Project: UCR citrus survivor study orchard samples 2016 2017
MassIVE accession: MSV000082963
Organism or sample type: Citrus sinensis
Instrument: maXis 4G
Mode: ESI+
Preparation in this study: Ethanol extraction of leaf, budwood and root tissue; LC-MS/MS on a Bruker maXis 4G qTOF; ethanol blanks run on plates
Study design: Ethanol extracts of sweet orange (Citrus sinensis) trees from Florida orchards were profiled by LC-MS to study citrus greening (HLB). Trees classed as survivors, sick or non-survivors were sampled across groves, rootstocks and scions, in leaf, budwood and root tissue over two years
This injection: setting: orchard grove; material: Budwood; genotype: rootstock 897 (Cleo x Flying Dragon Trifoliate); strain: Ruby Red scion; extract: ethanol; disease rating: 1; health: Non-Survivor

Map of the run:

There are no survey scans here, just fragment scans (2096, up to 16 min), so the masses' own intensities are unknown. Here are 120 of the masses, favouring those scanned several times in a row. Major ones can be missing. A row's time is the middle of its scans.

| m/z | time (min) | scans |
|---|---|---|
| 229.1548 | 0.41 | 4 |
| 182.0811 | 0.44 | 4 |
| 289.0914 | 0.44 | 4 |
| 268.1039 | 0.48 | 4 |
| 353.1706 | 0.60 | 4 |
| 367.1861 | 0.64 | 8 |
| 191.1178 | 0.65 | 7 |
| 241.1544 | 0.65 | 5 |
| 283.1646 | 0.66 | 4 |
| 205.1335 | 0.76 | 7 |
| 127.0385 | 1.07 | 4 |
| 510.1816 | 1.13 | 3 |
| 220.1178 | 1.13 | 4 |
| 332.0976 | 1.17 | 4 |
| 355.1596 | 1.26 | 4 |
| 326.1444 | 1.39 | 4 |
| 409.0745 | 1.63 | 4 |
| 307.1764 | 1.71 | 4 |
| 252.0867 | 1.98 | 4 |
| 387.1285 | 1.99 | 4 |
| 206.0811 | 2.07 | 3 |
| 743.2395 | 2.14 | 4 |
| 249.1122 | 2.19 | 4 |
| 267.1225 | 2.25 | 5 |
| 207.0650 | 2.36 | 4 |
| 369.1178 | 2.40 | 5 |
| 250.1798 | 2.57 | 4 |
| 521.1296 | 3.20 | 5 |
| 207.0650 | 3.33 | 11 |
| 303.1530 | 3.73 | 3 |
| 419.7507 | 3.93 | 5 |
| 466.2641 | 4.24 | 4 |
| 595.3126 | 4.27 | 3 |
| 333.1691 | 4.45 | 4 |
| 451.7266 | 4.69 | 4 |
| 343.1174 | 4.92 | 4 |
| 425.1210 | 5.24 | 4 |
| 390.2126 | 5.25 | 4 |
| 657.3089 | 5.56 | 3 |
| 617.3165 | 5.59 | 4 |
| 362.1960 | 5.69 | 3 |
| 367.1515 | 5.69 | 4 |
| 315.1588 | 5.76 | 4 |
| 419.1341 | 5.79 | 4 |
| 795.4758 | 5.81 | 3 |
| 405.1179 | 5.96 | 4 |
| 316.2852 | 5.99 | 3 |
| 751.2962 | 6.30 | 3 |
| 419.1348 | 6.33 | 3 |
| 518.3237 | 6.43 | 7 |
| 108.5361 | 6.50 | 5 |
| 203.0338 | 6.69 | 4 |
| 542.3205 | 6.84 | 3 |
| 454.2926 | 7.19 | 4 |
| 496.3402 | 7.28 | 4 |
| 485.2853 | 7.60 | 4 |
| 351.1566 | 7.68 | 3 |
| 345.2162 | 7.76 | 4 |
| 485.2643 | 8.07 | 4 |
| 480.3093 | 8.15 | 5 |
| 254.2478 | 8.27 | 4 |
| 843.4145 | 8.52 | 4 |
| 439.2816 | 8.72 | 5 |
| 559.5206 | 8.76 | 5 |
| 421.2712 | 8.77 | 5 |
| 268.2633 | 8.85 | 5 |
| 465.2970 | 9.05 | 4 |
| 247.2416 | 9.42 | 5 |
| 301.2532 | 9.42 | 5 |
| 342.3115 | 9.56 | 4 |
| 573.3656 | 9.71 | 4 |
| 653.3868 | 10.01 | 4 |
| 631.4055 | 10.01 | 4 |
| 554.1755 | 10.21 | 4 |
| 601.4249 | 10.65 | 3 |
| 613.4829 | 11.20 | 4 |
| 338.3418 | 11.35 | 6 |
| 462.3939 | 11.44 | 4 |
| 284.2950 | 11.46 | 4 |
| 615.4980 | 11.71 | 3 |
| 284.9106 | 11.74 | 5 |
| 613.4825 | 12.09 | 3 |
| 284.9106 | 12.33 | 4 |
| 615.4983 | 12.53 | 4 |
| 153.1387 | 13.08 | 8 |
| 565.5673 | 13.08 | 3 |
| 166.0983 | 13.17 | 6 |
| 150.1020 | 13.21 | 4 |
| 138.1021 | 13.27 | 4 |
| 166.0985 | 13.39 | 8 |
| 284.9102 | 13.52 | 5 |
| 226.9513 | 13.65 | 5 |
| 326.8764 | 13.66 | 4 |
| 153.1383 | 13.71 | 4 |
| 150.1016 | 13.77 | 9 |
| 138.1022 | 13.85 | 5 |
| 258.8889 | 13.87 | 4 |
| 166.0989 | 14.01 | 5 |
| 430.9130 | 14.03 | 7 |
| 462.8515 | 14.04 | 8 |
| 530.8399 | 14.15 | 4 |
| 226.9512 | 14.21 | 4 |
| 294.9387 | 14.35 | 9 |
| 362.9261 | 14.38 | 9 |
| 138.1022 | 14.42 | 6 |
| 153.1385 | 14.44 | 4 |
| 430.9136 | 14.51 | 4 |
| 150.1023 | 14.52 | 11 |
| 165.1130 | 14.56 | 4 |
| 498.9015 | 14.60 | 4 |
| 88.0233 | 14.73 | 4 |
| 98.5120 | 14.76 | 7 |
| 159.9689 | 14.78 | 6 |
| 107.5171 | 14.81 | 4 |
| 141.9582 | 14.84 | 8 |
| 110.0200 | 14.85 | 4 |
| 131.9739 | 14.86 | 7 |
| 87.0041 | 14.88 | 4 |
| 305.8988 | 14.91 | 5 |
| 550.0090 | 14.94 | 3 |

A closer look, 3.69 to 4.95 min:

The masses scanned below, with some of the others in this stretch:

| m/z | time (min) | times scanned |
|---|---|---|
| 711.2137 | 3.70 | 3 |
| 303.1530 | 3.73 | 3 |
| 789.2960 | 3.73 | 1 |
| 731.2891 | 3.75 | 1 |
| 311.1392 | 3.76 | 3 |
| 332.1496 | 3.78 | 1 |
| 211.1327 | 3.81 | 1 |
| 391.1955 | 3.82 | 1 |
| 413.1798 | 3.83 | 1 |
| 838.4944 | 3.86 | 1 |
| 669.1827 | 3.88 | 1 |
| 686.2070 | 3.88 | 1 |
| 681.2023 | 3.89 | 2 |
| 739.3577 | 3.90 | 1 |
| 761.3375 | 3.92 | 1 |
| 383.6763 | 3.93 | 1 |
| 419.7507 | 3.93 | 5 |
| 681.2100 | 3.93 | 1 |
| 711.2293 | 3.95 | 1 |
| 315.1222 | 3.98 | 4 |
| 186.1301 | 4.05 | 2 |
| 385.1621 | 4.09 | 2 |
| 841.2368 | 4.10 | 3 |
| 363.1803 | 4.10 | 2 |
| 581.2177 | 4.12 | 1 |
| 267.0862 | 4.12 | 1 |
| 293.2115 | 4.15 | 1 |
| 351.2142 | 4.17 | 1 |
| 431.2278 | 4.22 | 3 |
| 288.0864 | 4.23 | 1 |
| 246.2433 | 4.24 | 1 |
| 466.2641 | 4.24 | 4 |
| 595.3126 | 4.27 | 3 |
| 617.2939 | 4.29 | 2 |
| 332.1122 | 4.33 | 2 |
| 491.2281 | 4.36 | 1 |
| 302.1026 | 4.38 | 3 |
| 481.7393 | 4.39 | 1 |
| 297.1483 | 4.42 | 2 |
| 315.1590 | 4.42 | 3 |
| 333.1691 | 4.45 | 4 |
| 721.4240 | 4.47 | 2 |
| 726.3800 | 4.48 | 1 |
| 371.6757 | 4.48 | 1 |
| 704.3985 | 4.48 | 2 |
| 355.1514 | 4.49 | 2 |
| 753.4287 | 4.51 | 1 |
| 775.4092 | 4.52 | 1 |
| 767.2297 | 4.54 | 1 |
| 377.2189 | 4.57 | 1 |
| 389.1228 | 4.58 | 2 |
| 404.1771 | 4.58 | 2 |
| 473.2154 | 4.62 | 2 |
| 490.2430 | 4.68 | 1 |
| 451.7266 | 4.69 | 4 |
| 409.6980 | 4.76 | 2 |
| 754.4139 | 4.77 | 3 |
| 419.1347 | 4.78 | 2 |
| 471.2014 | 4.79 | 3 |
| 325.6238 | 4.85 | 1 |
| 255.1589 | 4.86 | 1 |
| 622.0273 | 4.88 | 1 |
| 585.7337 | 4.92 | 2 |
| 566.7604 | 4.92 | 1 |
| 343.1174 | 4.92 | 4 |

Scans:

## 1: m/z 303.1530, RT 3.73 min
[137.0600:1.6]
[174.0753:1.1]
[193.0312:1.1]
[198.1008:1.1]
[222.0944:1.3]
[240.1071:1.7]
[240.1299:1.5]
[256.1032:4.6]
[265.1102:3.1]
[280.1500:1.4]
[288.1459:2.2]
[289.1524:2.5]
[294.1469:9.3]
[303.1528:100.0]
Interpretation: Unknown.

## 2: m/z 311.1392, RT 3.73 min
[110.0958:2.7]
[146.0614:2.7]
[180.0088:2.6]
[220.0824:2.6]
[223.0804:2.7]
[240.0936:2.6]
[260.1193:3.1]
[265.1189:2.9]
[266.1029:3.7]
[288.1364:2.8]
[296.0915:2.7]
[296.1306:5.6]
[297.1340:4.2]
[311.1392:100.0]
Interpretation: Ion formula probably C18H19N2O3+. This scan alone may not settle the call.

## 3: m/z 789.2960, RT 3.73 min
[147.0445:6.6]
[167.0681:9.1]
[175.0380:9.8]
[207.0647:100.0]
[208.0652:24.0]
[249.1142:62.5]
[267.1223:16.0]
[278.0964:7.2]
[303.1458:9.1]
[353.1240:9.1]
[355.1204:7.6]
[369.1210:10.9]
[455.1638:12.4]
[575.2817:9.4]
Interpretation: Likely formula C39H48O17 ([M+H]+, ion C39H49O17+). Likely class: Lignan glycosides. This scan alone may not settle the call.
Candidates for C39H48O17 [M+H]+, with the chance of each:
COc1cc(C=CC(=O)OCC2OC(OCC3C(CO)Cc4cc(OC)c(O)c(OC)c4C3c3cc(OC)c(O)c(OC)c3)C(O)C(O)C2O)cc(OC)c1O: 0.44
COc1cc(C=CC(=O)OCC2OC(OCC3C(Cc4cc(OC)c(O)c(OC)c4)COC3c3cc(OC)c(O)c(OC)c3)C(O)C(O)C2O)cc(OC)c1O: 0.06
COc1cc(C=CC(=O)OCC2OC(OCC3C(OC)Cc4cc(OC)c(O)c(OC)c4C3c3cc(OC)c(O)c(OC)c3)C(O)C(O)C2O)cc(OC)c1O: 0.05
other: 0.45
Fragment ions:
147.0445 C9H7O2+
175.0380 C10H7O3+
207.0647 C11H11O4+
267.1223 C14H19O5+
353.1240 C17H21O8+

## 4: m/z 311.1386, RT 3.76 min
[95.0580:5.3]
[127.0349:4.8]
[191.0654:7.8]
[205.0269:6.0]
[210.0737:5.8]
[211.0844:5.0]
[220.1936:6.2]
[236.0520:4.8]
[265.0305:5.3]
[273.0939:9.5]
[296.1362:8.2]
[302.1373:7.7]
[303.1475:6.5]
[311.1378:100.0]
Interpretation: Ion formula probably C18H19N2O3+. This scan alone may not settle the call.

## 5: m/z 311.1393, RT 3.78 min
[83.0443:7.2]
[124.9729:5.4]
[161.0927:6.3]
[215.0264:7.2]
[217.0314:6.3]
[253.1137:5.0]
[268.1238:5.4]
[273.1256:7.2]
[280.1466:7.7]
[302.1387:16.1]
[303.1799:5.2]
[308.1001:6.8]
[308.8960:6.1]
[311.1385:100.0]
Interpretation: Ion formula probably C18H19N2O3+. This scan alone may not settle the call.

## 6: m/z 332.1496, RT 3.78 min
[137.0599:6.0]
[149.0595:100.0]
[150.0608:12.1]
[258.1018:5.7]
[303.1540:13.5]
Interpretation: Ion formula probably C18H22NO5+. This scan alone may not settle the call.
Fragment ions:
137.0599 C8H9O2+ loss of C10H13NO3
149.0595 C9H9O2+ loss of C9H13NO3

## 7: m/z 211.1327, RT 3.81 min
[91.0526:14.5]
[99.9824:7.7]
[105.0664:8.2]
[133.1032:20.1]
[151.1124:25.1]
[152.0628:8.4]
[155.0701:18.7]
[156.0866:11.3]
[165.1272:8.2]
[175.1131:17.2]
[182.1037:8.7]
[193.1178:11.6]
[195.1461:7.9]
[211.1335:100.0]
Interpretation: Ion formula C12H19O3+; adduct and structure open.

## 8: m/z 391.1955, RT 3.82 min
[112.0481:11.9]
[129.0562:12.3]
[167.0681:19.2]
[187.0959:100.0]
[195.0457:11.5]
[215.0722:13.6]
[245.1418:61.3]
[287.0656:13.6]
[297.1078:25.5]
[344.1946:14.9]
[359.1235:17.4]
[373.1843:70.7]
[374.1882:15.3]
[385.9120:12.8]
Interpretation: Ion formula probably C18H31O9+. Some main peaks are unassigned, so the spectrum may be mixed.

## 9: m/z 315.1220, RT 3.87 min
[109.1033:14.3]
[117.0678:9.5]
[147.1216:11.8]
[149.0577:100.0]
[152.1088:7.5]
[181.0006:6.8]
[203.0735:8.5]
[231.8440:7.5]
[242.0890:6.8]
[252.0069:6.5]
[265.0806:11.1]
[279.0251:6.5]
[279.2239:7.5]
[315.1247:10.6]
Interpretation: Ion formula C18H19O5+; adduct and structure open. This scan alone may not settle the call. Some main peaks are unassigned, so the spectrum may be mixed.

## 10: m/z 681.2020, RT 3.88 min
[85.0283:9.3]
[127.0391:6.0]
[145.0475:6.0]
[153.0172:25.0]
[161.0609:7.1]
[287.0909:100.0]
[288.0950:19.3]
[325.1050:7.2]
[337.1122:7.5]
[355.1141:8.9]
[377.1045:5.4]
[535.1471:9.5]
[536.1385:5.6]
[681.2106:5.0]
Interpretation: Ion formula probably C31H37O17+. This scan alone may not settle the call.
Fragment ions:
85.0283 C4H5O2+
127.0391 C6H7O3+
153.0172 C7H5O4+
287.0909 C16H15O5+
337.1122 C13H21O10+

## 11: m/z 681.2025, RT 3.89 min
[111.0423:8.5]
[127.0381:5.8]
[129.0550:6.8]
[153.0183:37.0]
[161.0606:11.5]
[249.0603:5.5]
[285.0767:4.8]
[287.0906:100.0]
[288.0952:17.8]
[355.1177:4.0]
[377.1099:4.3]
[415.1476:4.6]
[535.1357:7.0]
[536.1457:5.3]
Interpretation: Likely formula C31H36O17 ([M+H]+, ion C31H37O17+).
Candidates for C31H36O17 [M+H]+, with the chance of each:
COc1ccc(C2CC(=O)c3c(O)cc(OC4OC(COC(=O)CC(=O)O)C(O)C(O)C4OC4OC(C)C(O)C(O)C4O)cc3O2)cc1 (in silico): 0.14
other: 0.86
Fragment ions:
127.0381 C6H7O3+
129.0550 C6H9O3+
153.0183 C7H5O4+
249.0603 C9H13O8+
287.0906 C16H15O5+
355.1177 C20H19O6+

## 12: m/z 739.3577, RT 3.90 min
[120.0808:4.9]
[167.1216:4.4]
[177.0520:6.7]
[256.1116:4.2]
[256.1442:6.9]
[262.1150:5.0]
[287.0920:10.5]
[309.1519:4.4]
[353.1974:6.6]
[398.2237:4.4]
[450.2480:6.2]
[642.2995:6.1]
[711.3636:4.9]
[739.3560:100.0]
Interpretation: Ion formula probably C39H47N8O7+. This scan alone may not settle the call.
Fragment ions:
120.0808 C8H10N+
177.0520 C6H5N6O+
256.1116 C19H14N+
256.1442 C15H18N3O+
262.1150 C8H16N5O5+
309.1519 C9H21N6O6+
353.1974 C20H25N4O2+
739.3560 C39H47N8O7+ (precursor)

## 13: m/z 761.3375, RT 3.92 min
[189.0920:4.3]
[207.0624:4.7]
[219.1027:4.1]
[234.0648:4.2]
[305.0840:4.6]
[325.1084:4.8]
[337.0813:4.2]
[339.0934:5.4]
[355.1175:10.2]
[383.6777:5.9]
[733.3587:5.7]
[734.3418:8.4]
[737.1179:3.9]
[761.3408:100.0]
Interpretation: Ion formula probably C39H46N8NaO7+. This ion alone may not settle the call.
Fragment ions:
305.0840 C8H13N6O7+
325.1084 C20H13N4O+
761.3408 C39H46N8NaO7+ (precursor)

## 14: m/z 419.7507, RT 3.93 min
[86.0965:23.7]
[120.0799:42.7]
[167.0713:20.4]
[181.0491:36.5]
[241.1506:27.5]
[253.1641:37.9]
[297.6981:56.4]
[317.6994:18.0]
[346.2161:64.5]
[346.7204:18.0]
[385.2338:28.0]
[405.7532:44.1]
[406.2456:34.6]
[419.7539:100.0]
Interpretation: By mass alone: 86.0965 C5H12N+. Often a marker: 86.0965 (leucine or isoleucine immonium); isomers are possible.

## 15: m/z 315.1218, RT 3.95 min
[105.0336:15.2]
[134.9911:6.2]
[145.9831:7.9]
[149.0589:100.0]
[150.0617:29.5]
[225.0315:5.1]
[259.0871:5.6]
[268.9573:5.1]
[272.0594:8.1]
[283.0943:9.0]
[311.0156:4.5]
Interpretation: Likely Diethylene glycol dibenzoate, O=C(OCCOCCOC(=O)c1ccccc1)c1ccccc1 (C18H18O5, [M+H]+). This scan alone may not settle the call.
Candidates for C18H18O5 [M+H]+, with the chance of each:
Diethylene glycol dibenzoate, O=C(OCCOCCOC(=O)c1ccccc1)c1ccccc1: 0.75
other: 0.25
Fragment ions:
105.0336 C7H5O+ benzoyl
149.0589 C9H9O2+ (*CCOC(=O)c1ccccc1)

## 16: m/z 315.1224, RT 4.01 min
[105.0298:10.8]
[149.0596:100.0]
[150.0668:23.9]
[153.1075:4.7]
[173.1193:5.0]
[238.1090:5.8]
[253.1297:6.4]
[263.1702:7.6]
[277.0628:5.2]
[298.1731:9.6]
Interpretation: Likely Diethylene glycol dibenzoate, O=C(OCCOCCOC(=O)c1ccccc1)c1ccccc1 (C18H18O5, [M+H]+). This scan alone may not settle the call.
Candidates for C18H18O5 [M+H]+, with the chance of each:
Diethylene glycol dibenzoate, O=C(OCCOCCOC(=O)c1ccccc1)c1ccccc1: 0.76
other: 0.24
Fragment ions:
149.0596 C9H9O2+ (*CCOC(=O)c1ccccc1)
150.0668 C9H10O2+•

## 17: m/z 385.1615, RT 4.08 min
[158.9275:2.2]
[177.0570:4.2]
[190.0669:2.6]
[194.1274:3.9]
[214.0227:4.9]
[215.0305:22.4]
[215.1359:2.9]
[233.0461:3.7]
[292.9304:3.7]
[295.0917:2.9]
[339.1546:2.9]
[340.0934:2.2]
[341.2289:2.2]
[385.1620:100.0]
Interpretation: Likely formula C20H26O6 ([M+Na]+, ion C20H26NaO6+).
Fragment ions:
214.0227 C10H7NaO4+•
215.0305 C10H8NaO4+ loss of C10H18O2
385.1620 C20H26NaO6+ (precursor)

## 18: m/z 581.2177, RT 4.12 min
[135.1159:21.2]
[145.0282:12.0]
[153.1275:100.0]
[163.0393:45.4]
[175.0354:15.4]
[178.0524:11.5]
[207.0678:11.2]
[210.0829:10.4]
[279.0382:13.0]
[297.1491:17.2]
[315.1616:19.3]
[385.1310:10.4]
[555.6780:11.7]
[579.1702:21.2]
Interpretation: By mass alone: 153.1275 C10H17O+.

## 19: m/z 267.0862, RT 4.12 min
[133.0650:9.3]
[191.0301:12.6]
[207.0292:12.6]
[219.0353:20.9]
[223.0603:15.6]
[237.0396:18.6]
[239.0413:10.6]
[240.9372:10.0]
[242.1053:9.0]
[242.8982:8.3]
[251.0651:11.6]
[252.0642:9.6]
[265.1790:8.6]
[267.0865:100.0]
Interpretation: Ion formula probably C13H15O6+.

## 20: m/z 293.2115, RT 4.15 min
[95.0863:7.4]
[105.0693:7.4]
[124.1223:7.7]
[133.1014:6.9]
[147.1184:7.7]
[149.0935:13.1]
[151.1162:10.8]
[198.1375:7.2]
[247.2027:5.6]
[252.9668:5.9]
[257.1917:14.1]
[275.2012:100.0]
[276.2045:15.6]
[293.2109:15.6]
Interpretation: Likely formula C18H28O3 ([M+H]+, ion C18H29O3+).
Fragment ions:
95.0863 C7H11+ loss of C11H18O3
105.0693 C8H9+ loss of C10H20O3
133.1014 C10H13+ loss of C8H16O3
275.2012 C18H27O2+ loss of H2O
293.2109 C18H29O3+ (precursor)

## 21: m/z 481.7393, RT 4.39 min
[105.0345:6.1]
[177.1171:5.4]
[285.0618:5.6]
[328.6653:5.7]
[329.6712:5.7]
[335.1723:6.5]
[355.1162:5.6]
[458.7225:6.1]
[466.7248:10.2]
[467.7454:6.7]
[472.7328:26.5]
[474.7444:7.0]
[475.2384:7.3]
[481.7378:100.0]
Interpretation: Not annotated.

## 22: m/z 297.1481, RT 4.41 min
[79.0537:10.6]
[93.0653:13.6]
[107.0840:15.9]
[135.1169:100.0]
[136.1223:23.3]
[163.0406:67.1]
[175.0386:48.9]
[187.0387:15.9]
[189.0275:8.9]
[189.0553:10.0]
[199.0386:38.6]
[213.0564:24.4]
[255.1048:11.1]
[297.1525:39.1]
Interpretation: Ion formula C19H21O3+; adduct and structure open. This ion alone may not settle the call.
Fragment ions:
79.0537 C6H7+
135.1169 C10H15+ loss of C9H6O3
175.0386 C10H7O3+ loss of C9H14
187.0387 C11H7O3+ loss of C8H14
189.0553 C11H9O3+ loss of C8H12
199.0386 C12H7O3+ loss of C7H14

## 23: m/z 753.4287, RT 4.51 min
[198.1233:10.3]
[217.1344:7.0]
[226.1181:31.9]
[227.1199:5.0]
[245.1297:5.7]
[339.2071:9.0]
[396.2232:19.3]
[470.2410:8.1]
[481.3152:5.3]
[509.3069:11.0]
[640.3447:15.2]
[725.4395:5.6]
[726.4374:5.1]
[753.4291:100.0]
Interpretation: Likely formula C38H56N8O8 ([M+H]+, ion C38H57N8O8+). Likely class: Carboxylic acids and derivatives.
Fragment ions:
198.1233 C9H16N3O2+
226.1181 C10H16N3O3+
339.2071 C21H27N2O2+
396.2232 C18H30N5O5+
509.3069 C24H41N6O6+
640.3447 C32H46N7O7+ loss of C6H11NO
753.4291 C38H57N8O8+ (precursor)

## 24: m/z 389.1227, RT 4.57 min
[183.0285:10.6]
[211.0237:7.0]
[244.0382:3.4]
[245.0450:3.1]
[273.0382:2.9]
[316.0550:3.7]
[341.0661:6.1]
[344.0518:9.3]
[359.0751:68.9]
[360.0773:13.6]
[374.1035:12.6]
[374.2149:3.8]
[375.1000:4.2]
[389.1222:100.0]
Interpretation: Likely formula C20H20O8 ([M+H]+, ion C20H21O8+).
Fragment ions:
183.0285 C8H7O5+
211.0237 C9H7O6+ loss of C11H14O2
245.0450 C13H9O5+ loss of C7H12O3
273.0382 C14H9O6+ loss of C6H12O2
341.0661 C18H13O7+
359.0751 C18H15O8+ loss of C2H6
389.1222 C20H21O8+ (precursor)

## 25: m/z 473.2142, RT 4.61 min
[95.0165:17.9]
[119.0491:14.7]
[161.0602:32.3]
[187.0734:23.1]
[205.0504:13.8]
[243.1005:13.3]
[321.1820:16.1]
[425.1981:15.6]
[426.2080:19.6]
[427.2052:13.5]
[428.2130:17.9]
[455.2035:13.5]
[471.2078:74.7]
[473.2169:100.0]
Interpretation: Ion formula probably C24H34NaO8+.

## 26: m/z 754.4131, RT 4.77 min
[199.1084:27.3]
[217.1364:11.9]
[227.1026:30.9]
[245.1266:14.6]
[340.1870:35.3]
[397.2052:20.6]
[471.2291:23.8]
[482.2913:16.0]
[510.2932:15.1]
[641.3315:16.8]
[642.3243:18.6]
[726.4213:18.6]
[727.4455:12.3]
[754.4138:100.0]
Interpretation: Ion formula probably C38H56N7O9+.
Candidates for C38H55N7O9 [M+H]+, with the chance of each:
CCC(C)C1NC(=O)CNC(=O)C(C(C)CC)NC(=O)C(CCC(=O)O)NC(=O)C2CCCN2C(=O)C2CCCN2C(=O)C(Cc2ccccc2)NC1=O: 0.14
other: 0.86
Fragment ions:
199.1084 C9H15N2O3+
227.1026 C10H15N2O4+
245.1266 C12H15N5O+•
641.3315 C37H45N4O6+
642.3243 C31H44N7O8+ loss of C7H12O
754.4138 C38H56N7O9+ (precursor)

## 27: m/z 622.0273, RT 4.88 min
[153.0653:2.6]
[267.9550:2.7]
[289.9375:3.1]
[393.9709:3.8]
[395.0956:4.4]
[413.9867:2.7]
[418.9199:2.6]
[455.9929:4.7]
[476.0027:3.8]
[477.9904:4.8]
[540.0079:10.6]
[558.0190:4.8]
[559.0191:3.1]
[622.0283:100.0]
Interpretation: By mass alone: 153.0653 C7H9N2O2+.

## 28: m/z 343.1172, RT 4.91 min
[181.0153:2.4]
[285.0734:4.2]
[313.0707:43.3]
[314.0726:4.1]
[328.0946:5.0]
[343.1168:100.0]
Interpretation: Level 2: 6-Demethoxytangeretin | C19H18O6 | [M+H]+ | COc1ccc(-c2cc(=O)c3c(OC)cc(OC)c(OC)c3o2)cc1.
Fragment ions:
313.0707 C17H13O6+ loss of C2H6
328.0946 C18H16O6+•
343.1168 C19H19O6+ (precursor)

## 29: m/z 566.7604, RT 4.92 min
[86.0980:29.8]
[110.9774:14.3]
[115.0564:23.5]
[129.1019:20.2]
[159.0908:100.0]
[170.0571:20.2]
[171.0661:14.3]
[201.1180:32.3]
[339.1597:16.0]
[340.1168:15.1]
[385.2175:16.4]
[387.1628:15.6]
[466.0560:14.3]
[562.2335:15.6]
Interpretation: By mass alone: 171.0661 C9H7N4+, 129.1019 C6H13N2O+.

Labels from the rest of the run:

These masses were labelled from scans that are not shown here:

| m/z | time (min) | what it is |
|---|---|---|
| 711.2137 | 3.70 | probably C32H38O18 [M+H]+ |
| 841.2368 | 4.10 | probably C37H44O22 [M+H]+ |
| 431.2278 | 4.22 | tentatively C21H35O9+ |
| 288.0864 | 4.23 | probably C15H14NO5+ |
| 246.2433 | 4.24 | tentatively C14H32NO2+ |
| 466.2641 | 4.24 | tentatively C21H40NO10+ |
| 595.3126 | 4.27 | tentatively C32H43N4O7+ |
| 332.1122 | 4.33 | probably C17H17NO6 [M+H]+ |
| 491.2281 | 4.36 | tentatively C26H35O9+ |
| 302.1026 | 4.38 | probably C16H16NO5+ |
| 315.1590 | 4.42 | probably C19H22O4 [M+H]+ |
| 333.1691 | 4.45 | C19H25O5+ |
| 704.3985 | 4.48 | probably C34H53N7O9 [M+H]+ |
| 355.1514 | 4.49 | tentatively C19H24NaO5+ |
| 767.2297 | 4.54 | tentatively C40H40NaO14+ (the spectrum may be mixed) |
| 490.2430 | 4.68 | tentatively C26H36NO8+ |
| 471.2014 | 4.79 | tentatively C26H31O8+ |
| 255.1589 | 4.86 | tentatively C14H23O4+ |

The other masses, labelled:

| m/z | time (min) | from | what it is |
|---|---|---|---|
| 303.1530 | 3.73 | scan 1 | not assigned |
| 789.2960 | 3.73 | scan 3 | probably C39H48O17 [M+H]+ |
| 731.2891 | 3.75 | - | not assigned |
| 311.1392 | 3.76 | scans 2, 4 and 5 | tentatively C18H19N2O3+ |
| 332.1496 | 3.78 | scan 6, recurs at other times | tentatively C18H22NO5+ (perhaps background, or a peak's tail) |
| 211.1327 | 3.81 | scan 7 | probably C12H19O3+ |
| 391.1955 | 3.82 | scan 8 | tentatively C18H31O9+ (the spectrum may be mixed) |
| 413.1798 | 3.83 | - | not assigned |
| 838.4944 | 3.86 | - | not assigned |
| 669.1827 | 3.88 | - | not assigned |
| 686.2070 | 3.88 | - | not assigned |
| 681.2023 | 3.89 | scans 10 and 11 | probably C31H36O17 [M+H]+ |
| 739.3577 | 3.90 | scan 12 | tentatively C39H47N8O7+ |
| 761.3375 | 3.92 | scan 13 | tentatively C39H46N8NaO7+ |
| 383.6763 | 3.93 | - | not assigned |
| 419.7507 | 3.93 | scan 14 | not assigned |
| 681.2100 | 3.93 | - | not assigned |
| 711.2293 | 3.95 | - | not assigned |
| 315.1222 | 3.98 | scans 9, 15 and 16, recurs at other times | likely Diethylene glycol dibenzoate, C18H18O5 [M+H]+, usually a lab contaminant (perhaps background, or a peak's tail) |
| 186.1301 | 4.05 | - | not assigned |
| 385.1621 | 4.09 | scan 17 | probably C20H26O6 [M+Na]+ |
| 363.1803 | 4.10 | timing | probably [M+H]+ of the molecule that gives 385.1621 (C20H26O6) |
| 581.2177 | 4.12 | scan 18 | not assigned |
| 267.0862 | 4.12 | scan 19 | tentatively C13H15O6+ |
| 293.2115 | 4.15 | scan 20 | probably C18H28O3 [M+H]+ |
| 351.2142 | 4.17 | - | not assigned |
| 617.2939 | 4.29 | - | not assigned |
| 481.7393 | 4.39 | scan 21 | not assigned |
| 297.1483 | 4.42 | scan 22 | probably C19H21O3+ |
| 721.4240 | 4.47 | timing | probably [M+NH4]+ of the molecule that gives 704.3985 (C34H53N7O9) |
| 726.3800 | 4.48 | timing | probably [M+Na]+ of the molecule that gives 704.3985 (C34H53N7O9) |
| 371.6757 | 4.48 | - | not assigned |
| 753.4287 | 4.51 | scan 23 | probably C38H56N8O8 [M+H]+ |
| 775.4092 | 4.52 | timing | probably [M+Na]+ of the molecule that gives 753.4287 (C38H56N8O8) |
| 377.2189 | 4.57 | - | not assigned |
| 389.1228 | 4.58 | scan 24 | probably C20H20O8 [M+H]+ |
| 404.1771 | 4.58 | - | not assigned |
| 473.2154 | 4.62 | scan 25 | tentatively C24H34NaO8+ |
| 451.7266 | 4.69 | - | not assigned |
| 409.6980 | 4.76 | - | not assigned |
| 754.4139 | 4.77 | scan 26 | tentatively C38H56N7O9+ |
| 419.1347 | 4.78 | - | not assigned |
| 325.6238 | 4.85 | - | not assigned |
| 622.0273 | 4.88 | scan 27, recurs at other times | not assigned (perhaps background, or a peak's tail) |
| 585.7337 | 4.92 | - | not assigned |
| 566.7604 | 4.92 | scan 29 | not assigned |
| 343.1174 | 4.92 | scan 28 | putatively 6-Demethoxytangeretin, C19H18O6 [M+H]+ |

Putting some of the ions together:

- At 4.09 min, 2 masses probably come from one molecule, C20H26O6: 385.1621 [M+Na]+ and 363.1803 [M+H]+.
- At 4.48 min, 3 masses probably come from one molecule, C34H53N7O9: 704.3985 [M+H]+, 726.3800 [M+Na]+ and 721.4240 [M+NH4]+.
- At 4.51 min, 2 masses probably come from one molecule, C38H56N8O8: 753.4287 [M+H]+ and 775.4092 [M+Na]+.